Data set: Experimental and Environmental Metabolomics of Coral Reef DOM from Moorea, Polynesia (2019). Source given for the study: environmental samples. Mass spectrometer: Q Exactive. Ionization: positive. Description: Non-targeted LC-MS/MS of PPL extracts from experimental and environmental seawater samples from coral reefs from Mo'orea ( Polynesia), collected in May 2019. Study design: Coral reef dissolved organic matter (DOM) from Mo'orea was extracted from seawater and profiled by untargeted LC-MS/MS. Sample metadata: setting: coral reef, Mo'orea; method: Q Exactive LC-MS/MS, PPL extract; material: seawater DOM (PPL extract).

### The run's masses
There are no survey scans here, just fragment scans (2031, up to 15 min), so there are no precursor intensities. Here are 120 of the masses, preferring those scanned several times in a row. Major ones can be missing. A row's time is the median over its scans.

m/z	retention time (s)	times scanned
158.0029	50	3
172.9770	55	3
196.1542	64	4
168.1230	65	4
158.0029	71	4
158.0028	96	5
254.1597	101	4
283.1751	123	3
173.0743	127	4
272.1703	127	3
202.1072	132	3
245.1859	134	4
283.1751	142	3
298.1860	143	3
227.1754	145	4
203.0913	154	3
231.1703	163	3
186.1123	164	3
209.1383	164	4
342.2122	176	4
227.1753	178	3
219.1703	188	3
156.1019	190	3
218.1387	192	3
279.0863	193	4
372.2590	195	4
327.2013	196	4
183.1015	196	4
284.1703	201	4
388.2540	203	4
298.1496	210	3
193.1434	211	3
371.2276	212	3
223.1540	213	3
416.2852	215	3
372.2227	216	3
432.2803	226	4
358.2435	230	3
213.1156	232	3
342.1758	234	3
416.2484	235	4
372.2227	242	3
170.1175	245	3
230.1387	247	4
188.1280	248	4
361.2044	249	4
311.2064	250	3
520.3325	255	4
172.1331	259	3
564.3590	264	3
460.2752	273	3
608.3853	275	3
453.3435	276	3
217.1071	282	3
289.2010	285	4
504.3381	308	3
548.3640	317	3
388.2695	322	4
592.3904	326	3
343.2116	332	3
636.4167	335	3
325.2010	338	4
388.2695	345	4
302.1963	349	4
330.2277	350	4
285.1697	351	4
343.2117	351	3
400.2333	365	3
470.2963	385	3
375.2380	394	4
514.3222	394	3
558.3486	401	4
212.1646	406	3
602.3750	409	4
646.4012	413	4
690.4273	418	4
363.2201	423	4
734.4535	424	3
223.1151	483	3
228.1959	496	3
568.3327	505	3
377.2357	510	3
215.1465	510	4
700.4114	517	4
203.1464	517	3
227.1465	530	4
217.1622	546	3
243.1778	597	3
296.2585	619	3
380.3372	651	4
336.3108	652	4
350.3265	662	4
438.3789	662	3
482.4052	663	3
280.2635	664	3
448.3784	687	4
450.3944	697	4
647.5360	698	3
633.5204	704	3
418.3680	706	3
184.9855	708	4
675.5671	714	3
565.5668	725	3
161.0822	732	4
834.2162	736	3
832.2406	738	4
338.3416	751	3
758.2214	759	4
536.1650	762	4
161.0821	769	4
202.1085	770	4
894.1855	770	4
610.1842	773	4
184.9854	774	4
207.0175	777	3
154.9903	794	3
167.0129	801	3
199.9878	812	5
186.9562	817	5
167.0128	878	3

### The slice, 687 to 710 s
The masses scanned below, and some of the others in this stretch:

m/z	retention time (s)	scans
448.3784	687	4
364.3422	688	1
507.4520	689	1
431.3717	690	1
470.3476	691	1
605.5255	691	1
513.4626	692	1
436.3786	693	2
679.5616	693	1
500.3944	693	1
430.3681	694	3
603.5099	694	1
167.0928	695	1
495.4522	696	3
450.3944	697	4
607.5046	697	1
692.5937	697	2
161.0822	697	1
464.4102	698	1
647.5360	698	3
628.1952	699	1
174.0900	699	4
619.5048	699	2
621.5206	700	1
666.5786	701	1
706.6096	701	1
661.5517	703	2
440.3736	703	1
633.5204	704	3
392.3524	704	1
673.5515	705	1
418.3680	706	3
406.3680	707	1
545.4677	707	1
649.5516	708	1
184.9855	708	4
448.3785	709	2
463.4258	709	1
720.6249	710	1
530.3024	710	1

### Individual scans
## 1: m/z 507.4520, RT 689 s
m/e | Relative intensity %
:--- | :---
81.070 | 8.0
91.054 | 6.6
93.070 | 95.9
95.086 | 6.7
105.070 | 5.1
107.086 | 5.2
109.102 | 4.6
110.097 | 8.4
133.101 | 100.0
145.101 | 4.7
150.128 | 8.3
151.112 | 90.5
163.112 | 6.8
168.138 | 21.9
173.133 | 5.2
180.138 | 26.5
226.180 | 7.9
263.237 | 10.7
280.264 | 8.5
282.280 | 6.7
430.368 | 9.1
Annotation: Ion formula C31H59N2O3+; adduct and structure open. This ion alone may not settle the call. (p = 0.91)

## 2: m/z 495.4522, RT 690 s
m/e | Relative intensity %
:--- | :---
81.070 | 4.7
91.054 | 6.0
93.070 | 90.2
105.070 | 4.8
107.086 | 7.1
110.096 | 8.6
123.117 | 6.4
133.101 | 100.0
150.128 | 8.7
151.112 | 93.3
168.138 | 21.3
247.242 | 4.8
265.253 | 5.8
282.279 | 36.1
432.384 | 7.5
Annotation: Ion formula probably C30H59N2O3+. This ion alone may not settle the call. (p = 0.76)

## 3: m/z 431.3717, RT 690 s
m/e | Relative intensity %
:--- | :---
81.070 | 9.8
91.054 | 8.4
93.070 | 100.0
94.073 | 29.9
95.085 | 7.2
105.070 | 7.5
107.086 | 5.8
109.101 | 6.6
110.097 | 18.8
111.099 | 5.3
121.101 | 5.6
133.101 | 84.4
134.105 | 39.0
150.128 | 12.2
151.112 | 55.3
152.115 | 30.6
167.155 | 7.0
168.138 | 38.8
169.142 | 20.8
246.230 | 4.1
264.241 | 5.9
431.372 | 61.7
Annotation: Ion formula C28H48NO2+; adduct and structure open. What was isolated is the M+1 isotope of that ion. (p = 0.92)

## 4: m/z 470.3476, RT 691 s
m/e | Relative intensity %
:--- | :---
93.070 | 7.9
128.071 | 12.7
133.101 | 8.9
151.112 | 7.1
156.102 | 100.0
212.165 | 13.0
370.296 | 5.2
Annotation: Ion formula C26H48NO6+; adduct and structure open. (p = 0.94)

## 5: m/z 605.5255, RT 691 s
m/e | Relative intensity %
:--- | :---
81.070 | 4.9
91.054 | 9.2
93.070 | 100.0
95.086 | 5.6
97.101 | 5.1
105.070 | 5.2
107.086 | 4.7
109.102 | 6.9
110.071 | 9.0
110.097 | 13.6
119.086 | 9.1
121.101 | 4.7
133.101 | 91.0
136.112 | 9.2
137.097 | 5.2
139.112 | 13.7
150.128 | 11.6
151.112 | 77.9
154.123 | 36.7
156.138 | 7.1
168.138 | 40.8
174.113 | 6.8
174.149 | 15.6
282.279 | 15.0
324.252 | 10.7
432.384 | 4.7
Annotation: By mass alone: 168.138 C10H18NO+, 154.123 C9H16NO+, 151.112 C10H15O+, 133.101 C10H13+, 93.070 C7H9+. Tentative formulas, best first: C37H69N2O4+, score 0.78. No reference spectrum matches.

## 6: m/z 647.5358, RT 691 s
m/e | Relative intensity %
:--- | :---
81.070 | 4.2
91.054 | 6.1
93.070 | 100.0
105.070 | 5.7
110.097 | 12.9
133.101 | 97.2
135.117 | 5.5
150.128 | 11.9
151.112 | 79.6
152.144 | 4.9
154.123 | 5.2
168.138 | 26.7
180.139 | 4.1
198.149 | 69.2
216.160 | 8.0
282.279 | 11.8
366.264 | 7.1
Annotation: By mass alone: 168.138 C10H18NO+, 151.112 C10H15O+, 133.101 C10H13+, 110.097 C7H12N+, 93.070 C7H9+. Tentative formulas, best first: C39H71N2O5+, score 0.76. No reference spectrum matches.

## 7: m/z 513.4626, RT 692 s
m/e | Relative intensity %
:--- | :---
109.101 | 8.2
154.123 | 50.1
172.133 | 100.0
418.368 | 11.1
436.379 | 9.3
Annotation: Likely formula C30H57NO4 ([M+NH4]+, ion C30H61N2O4+). (p = 0.83)

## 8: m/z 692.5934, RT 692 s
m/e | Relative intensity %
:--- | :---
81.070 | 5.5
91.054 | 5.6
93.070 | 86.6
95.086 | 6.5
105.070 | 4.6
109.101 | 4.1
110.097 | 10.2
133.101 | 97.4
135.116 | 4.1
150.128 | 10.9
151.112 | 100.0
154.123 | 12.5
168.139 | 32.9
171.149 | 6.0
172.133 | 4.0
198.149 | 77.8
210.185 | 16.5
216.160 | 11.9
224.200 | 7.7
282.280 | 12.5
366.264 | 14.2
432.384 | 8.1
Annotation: By mass alone: 168.139 C10H18NO+, 154.123 C9H16NO+, 151.112 C10H15O+, 133.101 C10H13+, 93.070 C7H9+. Tentative formulas, best first: C41H78N3O5+, score 0.37. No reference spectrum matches.

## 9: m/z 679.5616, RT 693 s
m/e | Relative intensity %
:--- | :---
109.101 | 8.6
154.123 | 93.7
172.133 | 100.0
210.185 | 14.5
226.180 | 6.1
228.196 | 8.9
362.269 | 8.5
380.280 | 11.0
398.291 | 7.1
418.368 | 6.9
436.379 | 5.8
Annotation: By mass alone: 172.133 C9H18NO2+, 154.123 C9H16NO+, 109.101 C8H13+. Tentative formulas, best first: C40H75N2O6+, score 0.66. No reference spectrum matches.

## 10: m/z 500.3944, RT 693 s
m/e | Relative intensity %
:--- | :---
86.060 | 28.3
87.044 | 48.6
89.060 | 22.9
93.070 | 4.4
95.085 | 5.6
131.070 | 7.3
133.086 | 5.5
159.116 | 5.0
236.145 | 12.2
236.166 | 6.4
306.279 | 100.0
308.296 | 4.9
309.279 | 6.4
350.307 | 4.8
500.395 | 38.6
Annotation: Ion formula probably C28H54NO6+. This scan alone may not settle the call. (p = 0.88)

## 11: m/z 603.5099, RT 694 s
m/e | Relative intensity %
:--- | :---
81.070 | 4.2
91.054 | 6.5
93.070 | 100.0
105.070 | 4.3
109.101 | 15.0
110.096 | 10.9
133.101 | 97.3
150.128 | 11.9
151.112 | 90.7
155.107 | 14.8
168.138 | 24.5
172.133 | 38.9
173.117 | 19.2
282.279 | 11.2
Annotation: Ion formula probably C37H67N2O4+. (p = 0.58).
Structure candidates for C37H66N2O4 [M+H]+, most likely first: COC(=O)CCCNC1CCC2(C)C(C1)CC(NCCCC(=O)OC)C1C2CCC2(C)C(C(C)CCCC(C)C)CCC12, p=14%; not listed, p=86%

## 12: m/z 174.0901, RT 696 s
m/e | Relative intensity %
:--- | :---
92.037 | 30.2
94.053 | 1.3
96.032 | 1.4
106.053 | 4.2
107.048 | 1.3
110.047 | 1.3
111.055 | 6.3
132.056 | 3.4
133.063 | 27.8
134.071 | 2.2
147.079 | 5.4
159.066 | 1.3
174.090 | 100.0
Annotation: Losses from the precursor: HCN to 147.079. By mass alone: 134.071 C7H8N3+, 132.056 C7H6N3+. No confident formula. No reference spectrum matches.

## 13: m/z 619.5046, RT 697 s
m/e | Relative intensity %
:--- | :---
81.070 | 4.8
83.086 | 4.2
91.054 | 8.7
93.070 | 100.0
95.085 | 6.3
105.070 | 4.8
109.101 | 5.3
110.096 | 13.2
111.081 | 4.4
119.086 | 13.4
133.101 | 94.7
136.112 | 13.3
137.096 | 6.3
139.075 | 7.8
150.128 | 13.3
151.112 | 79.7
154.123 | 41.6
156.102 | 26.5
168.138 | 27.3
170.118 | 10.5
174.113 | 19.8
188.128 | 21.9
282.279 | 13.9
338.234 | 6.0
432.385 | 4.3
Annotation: By mass alone: 168.138 C10H18NO+, 154.123 C9H16NO+, 151.112 C10H15O+, 133.101 C10H13+, 93.070 C7H9+. Tentative formulas, best first: C37H67N2O5+, score 0.76. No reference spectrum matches.

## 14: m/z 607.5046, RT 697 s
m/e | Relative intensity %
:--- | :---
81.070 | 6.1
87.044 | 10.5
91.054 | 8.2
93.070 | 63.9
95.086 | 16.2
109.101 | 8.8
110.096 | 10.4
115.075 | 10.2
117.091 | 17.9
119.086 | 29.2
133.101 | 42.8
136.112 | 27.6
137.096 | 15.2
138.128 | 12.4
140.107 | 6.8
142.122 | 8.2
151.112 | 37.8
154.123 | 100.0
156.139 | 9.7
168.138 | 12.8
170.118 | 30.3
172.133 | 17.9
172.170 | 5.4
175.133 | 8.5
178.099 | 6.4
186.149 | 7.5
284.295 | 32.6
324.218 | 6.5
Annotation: Ion formula probably C36H67N2O5+. (p = 0.54)

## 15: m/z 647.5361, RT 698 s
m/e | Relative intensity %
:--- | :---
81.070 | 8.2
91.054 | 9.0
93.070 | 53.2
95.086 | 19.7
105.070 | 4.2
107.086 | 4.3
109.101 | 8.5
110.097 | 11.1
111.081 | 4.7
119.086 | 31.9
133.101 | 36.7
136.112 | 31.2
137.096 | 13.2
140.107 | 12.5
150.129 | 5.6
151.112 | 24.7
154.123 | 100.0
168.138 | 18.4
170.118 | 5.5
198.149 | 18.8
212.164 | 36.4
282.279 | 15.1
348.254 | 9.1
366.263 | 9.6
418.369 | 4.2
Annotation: Ion formula probably C39H71N2O5+. (p = 0.60)

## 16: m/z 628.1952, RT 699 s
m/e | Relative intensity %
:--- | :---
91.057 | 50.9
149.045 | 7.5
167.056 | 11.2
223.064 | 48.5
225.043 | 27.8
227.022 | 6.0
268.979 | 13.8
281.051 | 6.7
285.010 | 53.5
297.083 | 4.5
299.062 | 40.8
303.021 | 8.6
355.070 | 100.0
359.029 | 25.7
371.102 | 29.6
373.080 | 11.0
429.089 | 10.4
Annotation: Reads as siloxane background ion. (p = 0.95)

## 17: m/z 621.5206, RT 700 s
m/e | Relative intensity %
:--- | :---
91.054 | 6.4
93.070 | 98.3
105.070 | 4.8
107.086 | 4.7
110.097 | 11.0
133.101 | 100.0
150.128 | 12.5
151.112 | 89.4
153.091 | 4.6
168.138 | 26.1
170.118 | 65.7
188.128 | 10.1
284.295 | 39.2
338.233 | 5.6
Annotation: Ion formula probably C37H69N2O5+. (p = 0.65)

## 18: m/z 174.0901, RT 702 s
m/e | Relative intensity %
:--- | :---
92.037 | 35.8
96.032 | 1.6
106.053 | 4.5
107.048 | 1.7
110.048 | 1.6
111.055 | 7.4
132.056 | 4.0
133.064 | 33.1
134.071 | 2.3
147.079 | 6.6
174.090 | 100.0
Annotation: Losses from the precursor: HCN to 147.079. By mass alone: 134.071 C7H8N3+, 132.056 C7H6N3+. No confident formula. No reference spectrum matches.

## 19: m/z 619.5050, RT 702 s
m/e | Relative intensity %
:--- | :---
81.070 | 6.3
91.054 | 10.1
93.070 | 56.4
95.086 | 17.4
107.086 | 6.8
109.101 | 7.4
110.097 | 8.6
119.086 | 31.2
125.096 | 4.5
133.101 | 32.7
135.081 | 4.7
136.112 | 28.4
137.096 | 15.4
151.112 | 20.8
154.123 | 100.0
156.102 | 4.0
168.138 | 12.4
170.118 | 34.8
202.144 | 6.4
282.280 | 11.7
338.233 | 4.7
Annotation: By mass alone: 170.118 C9H16NO2+, 154.123 C9H16NO+, 133.101 C10H13+, 119.086 C9H11+, 93.070 C7H9+. Tentative formulas, best first: C37H67N2O5+, score 0.63. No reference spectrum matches.

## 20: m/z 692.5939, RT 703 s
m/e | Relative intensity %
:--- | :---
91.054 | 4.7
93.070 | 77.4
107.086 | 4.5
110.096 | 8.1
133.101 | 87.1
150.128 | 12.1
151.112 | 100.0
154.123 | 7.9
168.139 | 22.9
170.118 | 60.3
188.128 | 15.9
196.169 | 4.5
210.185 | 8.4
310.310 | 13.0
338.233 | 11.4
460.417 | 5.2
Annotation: By mass alone: 170.118 C9H16NO2+, 168.139 C10H18NO+, 151.112 C10H15O+, 133.101 C10H13+, 93.070 C7H9+. Tentative formulas, best first: C41H78N3O5+, score 0.43. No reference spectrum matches.

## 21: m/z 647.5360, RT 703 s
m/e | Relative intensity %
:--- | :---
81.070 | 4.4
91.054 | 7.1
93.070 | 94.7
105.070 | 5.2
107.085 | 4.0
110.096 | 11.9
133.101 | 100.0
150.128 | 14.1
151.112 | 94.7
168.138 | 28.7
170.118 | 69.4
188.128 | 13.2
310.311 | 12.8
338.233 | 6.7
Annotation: By mass alone: 170.118 C9H16NO2+, 168.138 C10H18NO+, 151.112 C10H15O+, 133.101 C10H13+, 93.070 C7H9+. Tentative formulas, best first: C39H71N2O5+, score 0.78. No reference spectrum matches.

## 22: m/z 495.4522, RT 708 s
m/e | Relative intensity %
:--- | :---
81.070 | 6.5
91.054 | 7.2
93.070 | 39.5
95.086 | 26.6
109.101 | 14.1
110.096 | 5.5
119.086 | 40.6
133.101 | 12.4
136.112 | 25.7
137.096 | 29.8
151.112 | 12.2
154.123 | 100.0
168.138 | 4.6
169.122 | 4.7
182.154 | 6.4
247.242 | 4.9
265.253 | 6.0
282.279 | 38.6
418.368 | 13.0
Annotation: Ion formula probably C30H59N2O3+. This ion alone may not settle the call. (p = 0.83)

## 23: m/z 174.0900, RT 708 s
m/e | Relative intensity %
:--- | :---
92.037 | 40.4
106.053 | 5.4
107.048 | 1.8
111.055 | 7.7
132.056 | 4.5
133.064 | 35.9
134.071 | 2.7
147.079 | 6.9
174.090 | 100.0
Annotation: Losses from the precursor: HCN to 147.079. By mass alone: 134.071 C7H8N3+, 132.056 C7H6N3+. No confident formula. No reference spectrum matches.

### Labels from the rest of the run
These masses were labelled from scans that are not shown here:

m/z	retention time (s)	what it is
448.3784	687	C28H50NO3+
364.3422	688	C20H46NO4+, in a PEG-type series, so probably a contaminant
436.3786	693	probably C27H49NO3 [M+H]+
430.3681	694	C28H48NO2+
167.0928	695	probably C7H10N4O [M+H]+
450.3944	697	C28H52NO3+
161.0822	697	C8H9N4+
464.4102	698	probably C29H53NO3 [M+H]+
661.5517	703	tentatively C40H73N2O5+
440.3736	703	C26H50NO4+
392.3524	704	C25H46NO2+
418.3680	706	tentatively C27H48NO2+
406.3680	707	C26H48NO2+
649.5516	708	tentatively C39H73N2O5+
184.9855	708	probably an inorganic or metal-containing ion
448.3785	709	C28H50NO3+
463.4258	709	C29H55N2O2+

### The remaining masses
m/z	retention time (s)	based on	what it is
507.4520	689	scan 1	probably C31H59N2O3+
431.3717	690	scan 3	perhaps an isotope peak of C28H48NO2+
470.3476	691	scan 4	C26H48NO6+
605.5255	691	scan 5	not assigned
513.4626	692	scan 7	probably C30H57NO4 [M+NH4]+
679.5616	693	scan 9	not assigned
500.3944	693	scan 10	tentatively C28H54NO6+
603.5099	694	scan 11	tentatively C37H67N2O4+
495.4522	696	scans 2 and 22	tentatively C30H59N2O3+
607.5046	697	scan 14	tentatively C36H67N2O5+
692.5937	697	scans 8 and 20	not assigned
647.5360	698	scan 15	tentatively C39H71N2O5+
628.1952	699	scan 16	probably a siloxane background ion
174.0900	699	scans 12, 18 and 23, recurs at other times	not assigned (perhaps background, or a peak's tail)
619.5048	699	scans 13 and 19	not assigned
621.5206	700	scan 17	tentatively C37H69N2O5+
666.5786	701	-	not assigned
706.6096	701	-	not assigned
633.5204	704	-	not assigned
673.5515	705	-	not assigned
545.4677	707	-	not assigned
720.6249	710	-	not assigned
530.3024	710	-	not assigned